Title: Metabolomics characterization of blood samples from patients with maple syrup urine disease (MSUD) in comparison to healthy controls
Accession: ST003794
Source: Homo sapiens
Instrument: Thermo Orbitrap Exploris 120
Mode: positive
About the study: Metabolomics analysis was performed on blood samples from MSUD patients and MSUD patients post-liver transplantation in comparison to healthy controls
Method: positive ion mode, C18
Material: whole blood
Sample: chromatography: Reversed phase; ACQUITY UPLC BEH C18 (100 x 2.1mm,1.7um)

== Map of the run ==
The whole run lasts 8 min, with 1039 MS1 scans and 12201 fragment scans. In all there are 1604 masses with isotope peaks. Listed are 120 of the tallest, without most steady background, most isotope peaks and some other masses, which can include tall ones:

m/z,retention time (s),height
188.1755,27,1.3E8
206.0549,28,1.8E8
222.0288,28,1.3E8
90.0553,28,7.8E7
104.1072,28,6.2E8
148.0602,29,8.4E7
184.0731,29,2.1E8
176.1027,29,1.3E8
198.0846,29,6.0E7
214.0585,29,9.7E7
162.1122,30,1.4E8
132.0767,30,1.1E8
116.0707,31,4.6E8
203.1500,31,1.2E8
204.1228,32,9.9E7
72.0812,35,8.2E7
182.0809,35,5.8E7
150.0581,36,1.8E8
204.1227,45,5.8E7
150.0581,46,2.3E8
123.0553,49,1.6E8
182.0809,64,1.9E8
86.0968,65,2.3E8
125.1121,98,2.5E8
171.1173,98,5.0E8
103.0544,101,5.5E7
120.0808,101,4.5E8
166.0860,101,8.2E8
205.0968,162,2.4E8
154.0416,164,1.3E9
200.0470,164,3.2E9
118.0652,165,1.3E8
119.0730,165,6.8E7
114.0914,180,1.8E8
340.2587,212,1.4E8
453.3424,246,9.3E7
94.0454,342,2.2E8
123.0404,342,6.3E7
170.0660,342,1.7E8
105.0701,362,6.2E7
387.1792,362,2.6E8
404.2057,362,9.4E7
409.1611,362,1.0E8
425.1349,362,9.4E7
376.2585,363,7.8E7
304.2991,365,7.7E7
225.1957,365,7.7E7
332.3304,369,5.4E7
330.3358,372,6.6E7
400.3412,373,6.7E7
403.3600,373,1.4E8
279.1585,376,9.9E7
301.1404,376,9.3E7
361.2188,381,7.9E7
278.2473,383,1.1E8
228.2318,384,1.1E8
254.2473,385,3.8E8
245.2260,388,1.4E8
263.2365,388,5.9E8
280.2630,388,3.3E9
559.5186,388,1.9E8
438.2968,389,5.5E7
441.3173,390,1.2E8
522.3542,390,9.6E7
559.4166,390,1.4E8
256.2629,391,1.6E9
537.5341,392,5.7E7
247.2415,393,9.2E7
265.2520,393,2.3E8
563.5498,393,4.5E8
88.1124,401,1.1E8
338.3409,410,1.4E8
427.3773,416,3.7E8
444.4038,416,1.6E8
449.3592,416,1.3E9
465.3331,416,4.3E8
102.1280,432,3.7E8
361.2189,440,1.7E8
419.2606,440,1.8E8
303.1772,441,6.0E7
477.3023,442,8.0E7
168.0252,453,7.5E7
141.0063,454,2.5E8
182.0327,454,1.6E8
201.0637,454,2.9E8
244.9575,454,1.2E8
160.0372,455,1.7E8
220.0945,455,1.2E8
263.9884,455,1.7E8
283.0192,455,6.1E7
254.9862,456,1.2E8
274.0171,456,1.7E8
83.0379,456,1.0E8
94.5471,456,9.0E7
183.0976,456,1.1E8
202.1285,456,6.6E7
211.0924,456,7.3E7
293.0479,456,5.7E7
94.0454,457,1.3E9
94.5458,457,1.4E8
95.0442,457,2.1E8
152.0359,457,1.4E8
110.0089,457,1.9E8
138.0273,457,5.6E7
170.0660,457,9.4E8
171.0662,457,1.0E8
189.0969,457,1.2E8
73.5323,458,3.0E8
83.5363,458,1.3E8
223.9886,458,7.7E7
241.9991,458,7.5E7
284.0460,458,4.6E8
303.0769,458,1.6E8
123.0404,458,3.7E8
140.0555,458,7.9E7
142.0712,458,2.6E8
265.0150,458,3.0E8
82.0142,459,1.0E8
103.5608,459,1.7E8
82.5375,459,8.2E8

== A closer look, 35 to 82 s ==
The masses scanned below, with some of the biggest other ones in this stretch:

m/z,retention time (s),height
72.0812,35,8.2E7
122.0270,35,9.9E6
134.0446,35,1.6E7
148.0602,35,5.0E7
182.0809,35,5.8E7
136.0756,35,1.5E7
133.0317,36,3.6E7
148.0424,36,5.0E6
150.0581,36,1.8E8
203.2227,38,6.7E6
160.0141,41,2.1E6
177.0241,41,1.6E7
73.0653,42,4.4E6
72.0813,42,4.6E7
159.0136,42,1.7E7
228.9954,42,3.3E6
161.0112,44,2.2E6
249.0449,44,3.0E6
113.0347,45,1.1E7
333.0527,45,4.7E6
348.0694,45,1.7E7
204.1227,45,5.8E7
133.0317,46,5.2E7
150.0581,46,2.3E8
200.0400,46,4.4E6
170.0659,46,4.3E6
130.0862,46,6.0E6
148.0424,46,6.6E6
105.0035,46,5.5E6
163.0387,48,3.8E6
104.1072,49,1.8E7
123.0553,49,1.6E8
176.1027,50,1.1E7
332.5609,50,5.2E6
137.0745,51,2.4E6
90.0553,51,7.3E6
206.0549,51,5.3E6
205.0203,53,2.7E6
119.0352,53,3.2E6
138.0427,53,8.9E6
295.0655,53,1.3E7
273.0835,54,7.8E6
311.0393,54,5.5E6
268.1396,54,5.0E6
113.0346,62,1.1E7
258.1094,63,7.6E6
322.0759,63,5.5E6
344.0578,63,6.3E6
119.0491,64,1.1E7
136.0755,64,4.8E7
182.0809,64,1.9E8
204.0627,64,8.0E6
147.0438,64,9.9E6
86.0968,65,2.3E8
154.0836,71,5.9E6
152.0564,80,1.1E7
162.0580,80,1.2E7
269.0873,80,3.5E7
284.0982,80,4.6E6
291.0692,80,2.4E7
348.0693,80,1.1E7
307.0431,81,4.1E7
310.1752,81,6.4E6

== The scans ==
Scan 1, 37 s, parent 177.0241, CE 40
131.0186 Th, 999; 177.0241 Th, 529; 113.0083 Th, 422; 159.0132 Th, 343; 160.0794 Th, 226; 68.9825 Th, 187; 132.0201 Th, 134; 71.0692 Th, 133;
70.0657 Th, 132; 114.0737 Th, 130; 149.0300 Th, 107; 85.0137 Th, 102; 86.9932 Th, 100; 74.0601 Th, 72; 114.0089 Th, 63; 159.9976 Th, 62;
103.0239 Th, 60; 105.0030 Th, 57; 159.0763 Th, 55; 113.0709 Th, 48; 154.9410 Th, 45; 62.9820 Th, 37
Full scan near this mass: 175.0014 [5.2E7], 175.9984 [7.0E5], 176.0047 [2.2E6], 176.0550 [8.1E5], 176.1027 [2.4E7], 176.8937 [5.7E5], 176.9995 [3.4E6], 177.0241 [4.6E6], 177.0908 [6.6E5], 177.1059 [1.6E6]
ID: Probably not a sample metabolite as such: magnesium adduct ion, MgC4H9O6+. The spectrum may be mixed.

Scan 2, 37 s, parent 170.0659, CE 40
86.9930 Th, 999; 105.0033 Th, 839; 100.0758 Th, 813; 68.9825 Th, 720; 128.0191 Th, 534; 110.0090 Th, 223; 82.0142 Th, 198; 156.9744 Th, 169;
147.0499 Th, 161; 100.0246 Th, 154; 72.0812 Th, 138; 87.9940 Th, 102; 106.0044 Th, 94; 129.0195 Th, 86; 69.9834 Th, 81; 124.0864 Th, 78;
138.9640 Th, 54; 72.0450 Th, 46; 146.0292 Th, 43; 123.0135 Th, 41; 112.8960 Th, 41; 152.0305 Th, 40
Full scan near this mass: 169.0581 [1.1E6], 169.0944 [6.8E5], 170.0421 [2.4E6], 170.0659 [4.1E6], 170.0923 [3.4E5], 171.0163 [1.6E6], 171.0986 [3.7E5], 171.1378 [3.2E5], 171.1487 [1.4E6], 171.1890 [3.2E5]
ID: Probably not a sample metabolite as such: magnesium adduct ion, MgC6H12NO3+.

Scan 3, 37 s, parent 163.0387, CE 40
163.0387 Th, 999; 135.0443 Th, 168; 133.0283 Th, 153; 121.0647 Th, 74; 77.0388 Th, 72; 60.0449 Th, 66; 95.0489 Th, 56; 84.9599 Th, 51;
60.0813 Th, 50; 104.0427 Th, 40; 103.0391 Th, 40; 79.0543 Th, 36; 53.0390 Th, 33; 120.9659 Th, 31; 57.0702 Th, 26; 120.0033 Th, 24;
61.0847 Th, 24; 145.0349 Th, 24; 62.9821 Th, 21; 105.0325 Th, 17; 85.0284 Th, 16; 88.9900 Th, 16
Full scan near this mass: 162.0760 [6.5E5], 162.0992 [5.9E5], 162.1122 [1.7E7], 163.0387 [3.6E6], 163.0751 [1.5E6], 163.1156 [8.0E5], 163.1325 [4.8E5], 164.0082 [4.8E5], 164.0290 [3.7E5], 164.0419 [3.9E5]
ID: Ion formula C9H7O3+; adduct and structure open.

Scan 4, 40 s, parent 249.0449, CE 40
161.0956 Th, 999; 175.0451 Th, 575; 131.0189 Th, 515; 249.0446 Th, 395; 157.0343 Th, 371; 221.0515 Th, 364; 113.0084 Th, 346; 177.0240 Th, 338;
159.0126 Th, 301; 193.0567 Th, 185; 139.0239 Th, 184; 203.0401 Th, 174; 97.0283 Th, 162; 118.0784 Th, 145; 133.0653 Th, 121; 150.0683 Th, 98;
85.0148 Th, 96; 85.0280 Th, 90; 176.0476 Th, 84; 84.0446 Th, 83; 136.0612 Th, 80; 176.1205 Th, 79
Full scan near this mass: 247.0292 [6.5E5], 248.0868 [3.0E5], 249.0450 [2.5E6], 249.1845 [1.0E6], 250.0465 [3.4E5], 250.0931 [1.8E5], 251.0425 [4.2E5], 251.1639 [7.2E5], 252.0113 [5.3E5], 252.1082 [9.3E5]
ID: Losses from the precursor: CO to 221.0515, CH2O2 to 203.0401, C2H2O3 to 175.0451.

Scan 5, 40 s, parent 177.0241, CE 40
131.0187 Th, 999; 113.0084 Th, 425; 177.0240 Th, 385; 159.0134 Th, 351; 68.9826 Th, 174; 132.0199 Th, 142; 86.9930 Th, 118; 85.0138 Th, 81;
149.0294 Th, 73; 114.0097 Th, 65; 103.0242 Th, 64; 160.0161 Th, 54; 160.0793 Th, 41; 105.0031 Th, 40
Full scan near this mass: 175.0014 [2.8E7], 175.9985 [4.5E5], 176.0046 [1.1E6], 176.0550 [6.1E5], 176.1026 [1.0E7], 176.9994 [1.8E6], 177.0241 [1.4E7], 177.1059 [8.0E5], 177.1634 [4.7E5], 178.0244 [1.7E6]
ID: Probably not a sample metabolite as such: magnesium adduct ion, MgC4H9O6+.

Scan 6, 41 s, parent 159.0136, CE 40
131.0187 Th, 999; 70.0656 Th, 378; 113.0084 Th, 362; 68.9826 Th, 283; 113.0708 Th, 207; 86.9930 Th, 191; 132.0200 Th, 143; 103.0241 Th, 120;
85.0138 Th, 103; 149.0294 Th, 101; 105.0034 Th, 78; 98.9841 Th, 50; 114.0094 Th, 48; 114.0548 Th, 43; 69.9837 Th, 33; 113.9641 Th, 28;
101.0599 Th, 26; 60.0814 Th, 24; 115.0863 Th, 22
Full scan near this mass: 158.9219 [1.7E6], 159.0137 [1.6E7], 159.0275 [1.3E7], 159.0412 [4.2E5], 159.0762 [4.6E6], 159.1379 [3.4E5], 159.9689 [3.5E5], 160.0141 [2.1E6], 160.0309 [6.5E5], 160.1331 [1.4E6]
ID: Losses from the precursor: CO to 131.0187, CH2O2 to 113.0084. The spectrum may be mixed.

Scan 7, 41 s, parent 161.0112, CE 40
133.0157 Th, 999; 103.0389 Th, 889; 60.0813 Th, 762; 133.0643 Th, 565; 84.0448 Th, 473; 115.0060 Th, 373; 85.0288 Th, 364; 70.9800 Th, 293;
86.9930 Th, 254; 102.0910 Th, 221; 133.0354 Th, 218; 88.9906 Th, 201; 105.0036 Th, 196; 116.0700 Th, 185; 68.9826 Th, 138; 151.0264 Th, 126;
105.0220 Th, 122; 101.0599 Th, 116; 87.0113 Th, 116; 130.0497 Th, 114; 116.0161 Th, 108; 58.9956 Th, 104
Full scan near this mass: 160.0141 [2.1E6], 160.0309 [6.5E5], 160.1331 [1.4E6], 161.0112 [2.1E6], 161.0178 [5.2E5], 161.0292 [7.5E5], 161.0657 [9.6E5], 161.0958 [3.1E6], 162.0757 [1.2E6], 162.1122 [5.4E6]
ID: Losses from the precursor: CO to 133.0157, CH2O2 to 115.0060. Low-mass fragments fit 85.0288 C4H5O2+, 84.0448 C4H6NO+. Possible markers: 85.0288 (the acylcarnitine marker), 84.0448 (glutamate or glutamine fragment). The spectrum may be mixed.

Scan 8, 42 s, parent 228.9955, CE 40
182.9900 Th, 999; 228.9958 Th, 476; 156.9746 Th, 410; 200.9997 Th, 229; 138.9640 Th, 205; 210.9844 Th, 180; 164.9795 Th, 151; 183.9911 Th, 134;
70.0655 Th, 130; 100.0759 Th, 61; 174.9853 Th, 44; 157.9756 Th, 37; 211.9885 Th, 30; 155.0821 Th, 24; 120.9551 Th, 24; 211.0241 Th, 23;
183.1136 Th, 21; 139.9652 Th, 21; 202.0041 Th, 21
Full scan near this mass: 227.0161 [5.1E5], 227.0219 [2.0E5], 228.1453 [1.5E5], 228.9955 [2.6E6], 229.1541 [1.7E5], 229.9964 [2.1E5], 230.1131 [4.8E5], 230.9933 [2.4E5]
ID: Losses from the precursor: H2O to 210.9844, CH2O2 to 182.9900, CH2O2 + H2O to 164.9795.

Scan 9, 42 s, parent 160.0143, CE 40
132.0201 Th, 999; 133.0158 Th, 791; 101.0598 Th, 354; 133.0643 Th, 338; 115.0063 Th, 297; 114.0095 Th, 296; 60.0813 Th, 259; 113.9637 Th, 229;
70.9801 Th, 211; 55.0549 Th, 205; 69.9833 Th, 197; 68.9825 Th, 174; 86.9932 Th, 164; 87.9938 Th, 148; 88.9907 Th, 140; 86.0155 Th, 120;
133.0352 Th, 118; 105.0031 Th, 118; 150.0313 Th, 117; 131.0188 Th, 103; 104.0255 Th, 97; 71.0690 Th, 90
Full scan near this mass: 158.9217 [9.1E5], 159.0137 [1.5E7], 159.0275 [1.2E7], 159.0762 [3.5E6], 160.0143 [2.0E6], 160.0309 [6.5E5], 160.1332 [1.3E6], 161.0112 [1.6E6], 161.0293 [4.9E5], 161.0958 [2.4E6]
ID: Losses from the precursor: CO to 132.0201. The spectrum may be mixed.

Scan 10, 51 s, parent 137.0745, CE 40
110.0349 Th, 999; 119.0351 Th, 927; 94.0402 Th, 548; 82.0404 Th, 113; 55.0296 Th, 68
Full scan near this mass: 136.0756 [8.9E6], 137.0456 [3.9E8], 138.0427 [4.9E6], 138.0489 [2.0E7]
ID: Not annotated. The spectrum may be mixed.

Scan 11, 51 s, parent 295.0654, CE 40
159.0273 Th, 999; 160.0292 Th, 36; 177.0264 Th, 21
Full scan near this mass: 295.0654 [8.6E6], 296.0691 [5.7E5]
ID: Tentative composition C10H8N8NaO2+.
Annotated peaks:
159.0273 C5H4N4NaO+ (C5H4N4O lost)

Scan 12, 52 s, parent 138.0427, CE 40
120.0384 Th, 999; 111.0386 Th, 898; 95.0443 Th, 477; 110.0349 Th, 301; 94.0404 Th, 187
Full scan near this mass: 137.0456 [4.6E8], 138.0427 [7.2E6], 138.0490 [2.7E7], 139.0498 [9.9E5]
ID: Low-mass fragments fit 110.0349 C4H4N3O+, 94.0404 C4H4N3+. The spectrum may be mixed.

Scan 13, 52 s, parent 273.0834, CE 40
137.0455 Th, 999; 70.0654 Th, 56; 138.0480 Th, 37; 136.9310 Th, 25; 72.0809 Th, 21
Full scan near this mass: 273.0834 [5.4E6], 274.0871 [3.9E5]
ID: Elutes with scan 11, and the two masses fit one molecule, C10H8N8O2, as [M+Na]+ there and [M+H]+ here. That would make the ion C10H9N8O2+.
Annotated peaks:
137.0455 C5H5N4O+ (C5H4N4O lost)

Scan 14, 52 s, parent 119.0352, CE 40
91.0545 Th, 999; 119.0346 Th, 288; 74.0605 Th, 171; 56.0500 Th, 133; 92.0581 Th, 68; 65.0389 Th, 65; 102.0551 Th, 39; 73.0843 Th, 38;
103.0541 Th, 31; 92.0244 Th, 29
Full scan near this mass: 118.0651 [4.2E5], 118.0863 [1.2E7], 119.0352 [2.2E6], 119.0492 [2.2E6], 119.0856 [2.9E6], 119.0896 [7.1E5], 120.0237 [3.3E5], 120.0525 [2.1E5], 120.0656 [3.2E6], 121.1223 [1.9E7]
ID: Low-mass fragments fit 65.0389 C5H5+, 56.0500 C3H6N+. The spectrum may be mixed.

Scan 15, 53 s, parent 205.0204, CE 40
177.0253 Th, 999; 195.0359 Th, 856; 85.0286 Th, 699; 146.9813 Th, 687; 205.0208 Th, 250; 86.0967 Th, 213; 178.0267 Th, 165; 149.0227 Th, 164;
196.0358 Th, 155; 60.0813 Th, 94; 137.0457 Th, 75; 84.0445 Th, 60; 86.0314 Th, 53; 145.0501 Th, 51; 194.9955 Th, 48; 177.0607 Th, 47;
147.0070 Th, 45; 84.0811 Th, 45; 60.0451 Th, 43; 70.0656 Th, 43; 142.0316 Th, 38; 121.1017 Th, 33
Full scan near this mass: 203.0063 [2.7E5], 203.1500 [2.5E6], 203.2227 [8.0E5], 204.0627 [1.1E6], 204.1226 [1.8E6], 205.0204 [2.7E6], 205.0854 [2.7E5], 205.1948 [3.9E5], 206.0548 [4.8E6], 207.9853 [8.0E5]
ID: Losses from the precursor: CO to 177.0253. Low-mass fragments fit 85.0286 C4H5O2+. Possible markers: 85.0286 (the acylcarnitine marker).

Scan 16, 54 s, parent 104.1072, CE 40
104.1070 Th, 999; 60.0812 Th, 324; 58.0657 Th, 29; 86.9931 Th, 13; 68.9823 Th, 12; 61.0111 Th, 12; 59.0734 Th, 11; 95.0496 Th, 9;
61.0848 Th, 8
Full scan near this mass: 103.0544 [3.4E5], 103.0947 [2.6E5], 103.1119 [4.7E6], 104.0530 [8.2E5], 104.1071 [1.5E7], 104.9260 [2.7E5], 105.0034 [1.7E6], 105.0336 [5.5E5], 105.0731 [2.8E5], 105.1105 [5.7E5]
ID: Choline, C[N+](C)(C)CCO; C5H14NO, [M]+. No standard was run. Likely class: Organonitrogen compounds.
Structure candidates for C5H14NO [M]+, most likely first:
Choline, C[N+](C)(C)CCO, p=93%
something else, p=7%
Annotated peaks:
58.0657 C3H8N+ dimethyliminium
60.0812 C3H10N+ protonated trimethylamine
104.1070 C5H14NO+ precursor

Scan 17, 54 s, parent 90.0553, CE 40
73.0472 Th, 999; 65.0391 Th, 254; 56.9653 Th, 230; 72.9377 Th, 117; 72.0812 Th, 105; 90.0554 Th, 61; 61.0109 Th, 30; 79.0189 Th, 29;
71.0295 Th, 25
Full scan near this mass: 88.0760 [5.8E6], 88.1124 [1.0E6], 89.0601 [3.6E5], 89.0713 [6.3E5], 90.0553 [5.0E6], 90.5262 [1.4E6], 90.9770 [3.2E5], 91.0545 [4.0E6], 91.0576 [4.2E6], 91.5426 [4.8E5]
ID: Likely siloxane background ion.

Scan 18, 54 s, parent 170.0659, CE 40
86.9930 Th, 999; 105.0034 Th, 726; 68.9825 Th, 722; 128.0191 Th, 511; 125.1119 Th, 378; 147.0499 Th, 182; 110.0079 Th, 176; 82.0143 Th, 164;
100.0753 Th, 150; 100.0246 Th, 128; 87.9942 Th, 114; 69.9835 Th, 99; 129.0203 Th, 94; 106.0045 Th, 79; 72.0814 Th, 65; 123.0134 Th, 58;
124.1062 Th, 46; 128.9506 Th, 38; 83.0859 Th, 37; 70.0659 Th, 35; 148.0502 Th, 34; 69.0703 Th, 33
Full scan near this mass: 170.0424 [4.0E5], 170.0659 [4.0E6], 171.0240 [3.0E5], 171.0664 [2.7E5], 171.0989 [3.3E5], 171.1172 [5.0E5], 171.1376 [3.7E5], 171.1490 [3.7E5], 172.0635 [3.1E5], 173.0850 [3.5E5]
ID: Probably not a sample metabolite as such: magnesium adduct ion, MgC6H12NO3+.

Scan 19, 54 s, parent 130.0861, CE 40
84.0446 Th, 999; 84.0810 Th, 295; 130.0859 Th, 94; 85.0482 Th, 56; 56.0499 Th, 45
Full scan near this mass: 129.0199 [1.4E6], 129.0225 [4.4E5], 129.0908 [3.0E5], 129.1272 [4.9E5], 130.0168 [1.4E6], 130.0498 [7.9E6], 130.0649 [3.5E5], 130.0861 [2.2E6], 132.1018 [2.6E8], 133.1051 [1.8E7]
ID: [M+H]+ of C6H11NO2; best candidate, uncertain: Pipecolic acid, O=C(O)C1CCCCN1. Likely class: Carboxylic acids and derivatives. The spectrum may be mixed.
Structure candidates for C6H11NO2 [M+H]+, most likely first:
Pipecolic acid, O=C(O)C1CCCCN1, p=68%
something else, p=32%
Annotated peaks:
56.0499 C3H6N+ (C3H6O2 lost)
84.0446 C4H6NO+ (C2H6O lost)
84.0810 C5H10N+ (CH2O2 lost)
130.0859 C6H12NO2+ precursor

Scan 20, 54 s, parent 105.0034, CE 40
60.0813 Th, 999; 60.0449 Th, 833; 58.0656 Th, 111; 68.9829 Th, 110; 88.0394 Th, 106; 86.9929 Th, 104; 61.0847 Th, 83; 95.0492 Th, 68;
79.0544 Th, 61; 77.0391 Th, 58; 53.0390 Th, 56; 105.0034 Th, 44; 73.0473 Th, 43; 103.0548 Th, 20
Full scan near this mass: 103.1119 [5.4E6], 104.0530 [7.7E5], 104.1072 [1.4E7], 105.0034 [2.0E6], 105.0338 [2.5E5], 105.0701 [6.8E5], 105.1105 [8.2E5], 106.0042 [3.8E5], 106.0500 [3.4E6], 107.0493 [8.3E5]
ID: Losses from the precursor: H2O to 86.9929, 2 H2O to 68.9829.

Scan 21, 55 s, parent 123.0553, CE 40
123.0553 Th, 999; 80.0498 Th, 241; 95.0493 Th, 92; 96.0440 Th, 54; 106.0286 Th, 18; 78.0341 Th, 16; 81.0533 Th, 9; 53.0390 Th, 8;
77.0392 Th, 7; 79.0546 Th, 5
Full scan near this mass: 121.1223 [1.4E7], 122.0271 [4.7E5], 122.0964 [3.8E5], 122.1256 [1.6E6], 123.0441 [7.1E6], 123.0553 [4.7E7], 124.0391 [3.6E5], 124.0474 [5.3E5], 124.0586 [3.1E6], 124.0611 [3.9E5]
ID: [M+H]+, C6H6N2O, NC(=O)c1cccnc1, Nicotinamide [level 2]. (Pyridines and derivatives).
Annotated peaks:
53.0390 C4H5+ (C2H2N2O lost)
78.0341 C5H4N+ (CH3NO lost)
80.0498 C5H6N+ (HNCO lost)
96.0440 C5H6NO+ (HCN lost)
106.0286 C6H4NO+ (NH3 lost)
123.0553 C6H7N2O+ precursor

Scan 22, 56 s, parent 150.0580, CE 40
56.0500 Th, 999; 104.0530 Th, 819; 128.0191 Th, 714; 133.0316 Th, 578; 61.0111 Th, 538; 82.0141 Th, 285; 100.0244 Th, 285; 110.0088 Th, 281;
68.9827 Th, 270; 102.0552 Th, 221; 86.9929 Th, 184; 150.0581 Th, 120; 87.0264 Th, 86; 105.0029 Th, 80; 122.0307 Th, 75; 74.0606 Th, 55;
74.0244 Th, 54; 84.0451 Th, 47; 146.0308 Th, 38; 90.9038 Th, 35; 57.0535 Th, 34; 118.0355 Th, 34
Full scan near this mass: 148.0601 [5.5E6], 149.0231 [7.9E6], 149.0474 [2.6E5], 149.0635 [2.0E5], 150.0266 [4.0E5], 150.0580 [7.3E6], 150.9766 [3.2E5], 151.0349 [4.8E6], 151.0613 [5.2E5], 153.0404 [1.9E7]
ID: Methionine, CSCCC(N)C(=O)O; C5H11NO2S, [M+H]+. No standard was run. Likely class: Carboxylic acids and derivatives.
Structure candidates for C5H11NO2S [M+H]+, most likely first:
Methionine, CSCCC(N)C(=O)O, p=91%
something else, p=9%
Annotated peaks:
56.0500 C3H6N+ (C2H6O2S lost)
61.0111 C2H5S+ (C3H7NO2 lost)
74.0244 C2H4NO2+ (C3H8S lost)
74.0606 C3H8NO+ (C2H4OS lost)
84.0451 C4H6NO+
87.0264 C4H7S+ (CH5NO2 lost)
102.0552 C4H8NO2+ (CH4S lost)
104.0530 C4H10NS+ (CH2O2 lost)
133.0316 C5H9O2S+ (NH3 lost)
150.0581 C5H12NO2S+ precursor

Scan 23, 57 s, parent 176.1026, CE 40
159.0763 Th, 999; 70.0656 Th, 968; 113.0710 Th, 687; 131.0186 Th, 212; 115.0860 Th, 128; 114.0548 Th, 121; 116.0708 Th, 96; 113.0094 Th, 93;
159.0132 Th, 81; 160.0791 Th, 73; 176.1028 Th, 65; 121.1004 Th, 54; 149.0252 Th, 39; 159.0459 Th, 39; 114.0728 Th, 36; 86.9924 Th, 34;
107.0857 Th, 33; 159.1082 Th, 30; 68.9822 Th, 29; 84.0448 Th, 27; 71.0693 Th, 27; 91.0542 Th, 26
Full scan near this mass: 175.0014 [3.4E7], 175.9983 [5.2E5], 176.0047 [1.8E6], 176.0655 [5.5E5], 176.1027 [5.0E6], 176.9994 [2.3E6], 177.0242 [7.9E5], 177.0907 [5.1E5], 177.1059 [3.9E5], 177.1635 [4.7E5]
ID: Level 2: Citrulline | C6H13N3O3 | [M+H]+ | C(N)(=O)NCCCC(N)C(=O)O. Belongs to Organic acids and derivatives / Carboxylic acids and derivatives.
Annotated peaks:
70.0656 C4H8N+ (C2H6N2O3 lost)
113.0710 C5H9N2O+ (CH5NO2 lost)
114.0548 C5H8NO2+ (CH6N2O lost)
115.0860 C5H11N2O+ (CH3NO2 lost)
116.0708 C5H10NO2+ (CH4N2O lost)
159.0763 C6H11N2O3+ (NH3 lost)
176.1028 C6H14N3O3+ precursor

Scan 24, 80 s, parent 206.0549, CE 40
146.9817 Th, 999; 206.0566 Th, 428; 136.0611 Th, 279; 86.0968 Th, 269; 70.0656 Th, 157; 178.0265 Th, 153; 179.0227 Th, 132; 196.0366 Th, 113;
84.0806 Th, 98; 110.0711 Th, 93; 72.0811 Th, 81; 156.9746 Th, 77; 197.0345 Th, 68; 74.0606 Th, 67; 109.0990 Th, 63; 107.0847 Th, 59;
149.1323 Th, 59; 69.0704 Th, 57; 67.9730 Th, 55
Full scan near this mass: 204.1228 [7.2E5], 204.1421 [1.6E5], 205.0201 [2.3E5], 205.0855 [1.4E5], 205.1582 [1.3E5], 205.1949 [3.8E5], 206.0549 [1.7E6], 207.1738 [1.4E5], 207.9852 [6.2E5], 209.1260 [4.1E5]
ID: Tentative composition C5H14NNaO4P+.
Structure candidates for C5H14NO4P [M+Na]+, most likely first:
Phosphocholine, C[N+](C)(C)CCOP(=O)([O-])O, p=33%
CCOP(=O)(NC)OCCO (in silico), p=4%
something else, p=63%
Annotated peaks:
69.0704 C5H9+
70.0656 C4H8N+
72.0811 C4H10N+ (CH4NaO4P lost)
74.0606 C3H8NO+ (C2H6NaO3P lost)
84.0806 C5H10N+
86.0968 C5H12N+ (H2NaO4P lost)
146.9817 C2H5NaO4P+ (C3H9N lost)
206.0566 C5H14NNaO4P+ precursor

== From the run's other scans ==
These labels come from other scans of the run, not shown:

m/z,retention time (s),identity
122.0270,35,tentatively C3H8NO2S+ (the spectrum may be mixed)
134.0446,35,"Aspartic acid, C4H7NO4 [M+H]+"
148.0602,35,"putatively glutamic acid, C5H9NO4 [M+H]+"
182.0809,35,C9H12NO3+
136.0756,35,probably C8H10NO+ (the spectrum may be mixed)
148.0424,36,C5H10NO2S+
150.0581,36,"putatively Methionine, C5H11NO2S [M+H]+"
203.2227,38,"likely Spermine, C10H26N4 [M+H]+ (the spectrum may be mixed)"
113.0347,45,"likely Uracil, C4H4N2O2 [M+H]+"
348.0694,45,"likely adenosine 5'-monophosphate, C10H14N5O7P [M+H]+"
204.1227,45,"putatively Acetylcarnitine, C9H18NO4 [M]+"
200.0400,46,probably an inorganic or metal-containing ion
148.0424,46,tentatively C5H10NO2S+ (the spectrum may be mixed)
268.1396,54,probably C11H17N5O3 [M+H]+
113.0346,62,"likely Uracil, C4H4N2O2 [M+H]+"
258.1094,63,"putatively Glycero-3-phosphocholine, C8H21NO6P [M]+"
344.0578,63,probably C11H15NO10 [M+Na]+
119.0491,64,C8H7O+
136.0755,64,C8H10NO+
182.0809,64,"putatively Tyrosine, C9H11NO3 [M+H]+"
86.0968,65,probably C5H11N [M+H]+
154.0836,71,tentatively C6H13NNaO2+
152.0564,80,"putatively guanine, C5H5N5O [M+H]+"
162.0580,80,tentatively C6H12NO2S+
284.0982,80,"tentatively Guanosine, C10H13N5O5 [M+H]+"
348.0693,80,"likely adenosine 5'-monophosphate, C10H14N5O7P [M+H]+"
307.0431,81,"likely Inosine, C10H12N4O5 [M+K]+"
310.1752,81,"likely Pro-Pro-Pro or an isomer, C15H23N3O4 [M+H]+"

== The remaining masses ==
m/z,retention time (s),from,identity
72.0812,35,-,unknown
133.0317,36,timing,probably [M+H-NH3]+ of the molecule that gives 150.0581 (putatively Methionine)
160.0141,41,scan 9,unknown
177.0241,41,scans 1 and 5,probably a magnesium adduct ion
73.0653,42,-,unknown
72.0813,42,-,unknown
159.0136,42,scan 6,unknown
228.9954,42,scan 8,unknown
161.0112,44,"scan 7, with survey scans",probably an isotope peak of 159.0136
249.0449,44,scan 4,unknown
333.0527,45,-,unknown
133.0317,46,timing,probably [M+H-NH3]+ of the molecule that gives 150.0581 (Methionine)
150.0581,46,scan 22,"Methionine, C5H11NO2S [M+H]+"
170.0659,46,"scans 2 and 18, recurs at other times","probably a magnesium adduct ion (perhaps background, or a peak's tail)"
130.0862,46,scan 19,"tentatively Pipecolic acid, C6H11NO2 [M+H]+ (the spectrum may be mixed)"
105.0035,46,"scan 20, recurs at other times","unknown (perhaps background, or a peak's tail)"
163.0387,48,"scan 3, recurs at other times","probably C9H7O3+ (perhaps background, or a peak's tail)"
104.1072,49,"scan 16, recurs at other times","Choline, C5H14NO [M]+ (perhaps background, or a peak's tail)"
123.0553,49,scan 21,"putatively Nicotinamide, C6H6N2O [M+H]+"
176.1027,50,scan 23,"putatively Citrulline, C6H13N3O3 [M+H]+"
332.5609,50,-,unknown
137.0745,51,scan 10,unknown
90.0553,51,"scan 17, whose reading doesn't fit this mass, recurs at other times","unknown (perhaps background, or a peak's tail)"
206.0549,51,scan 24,tentatively C5H14NNaO4P+
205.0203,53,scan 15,unknown
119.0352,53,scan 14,unknown
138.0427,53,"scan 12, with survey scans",probably an isotope peak of 137.0456
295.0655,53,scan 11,"tentatively C10H8N8NaO2+, which with 273.0835 and 311.0393 fits [M+Na]+ of C10H8N8O2"
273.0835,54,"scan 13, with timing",probably [M+H]+ of the molecule that gives 295.0655 (tentatively C10H8N8O2)
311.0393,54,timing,probably [M+K]+ of the molecule that gives 295.0655 (tentatively C10H8N8O2)
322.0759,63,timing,probably [M+H]+ of the molecule that gives 344.0578 (C11H15NO10)
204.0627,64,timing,probably [M+Na]+ of the molecule that gives 182.0809 (putatively Tyrosine)
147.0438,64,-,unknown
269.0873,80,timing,probably [M+H]+ of the molecule that gives 307.0431 (likely Inosine)
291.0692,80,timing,probably [M+Na]+ of the molecule that gives 307.0431 (likely Inosine)

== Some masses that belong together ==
- At 36 s, 2 masses probably come from one molecule, putatively Methionine (C5H11NO2S): 150.0581 [M+H]+ and 133.0317 [M+H-NH3]+.
- At 46 s, 2 masses probably come from one molecule, Methionine (C5H11NO2S): 150.0581 [M+H]+ and 133.0317 [M+H-NH3]+.
- At 53 s, 3 masses probably come from one molecule, C10H8N8O2: 295.0655 [M+Na]+, 273.0835 [M+H]+ and 311.0393 [M+K]+.
- At 63 s, 2 masses probably come from one molecule, C11H15NO10: 344.0578 [M+Na]+ and 322.0759 [M+H]+.
- At 64 s, 2 masses probably come from one molecule, putatively Tyrosine (C9H11NO3): 182.0809 [M+H]+ and 204.0627 [M+Na]+.
- At 81 s, 3 masses probably come from one molecule, likely Inosine (C10H12N4O5): 307.0431 [M+K]+, 269.0873 [M+H]+ and 291.0692 [M+Na]+.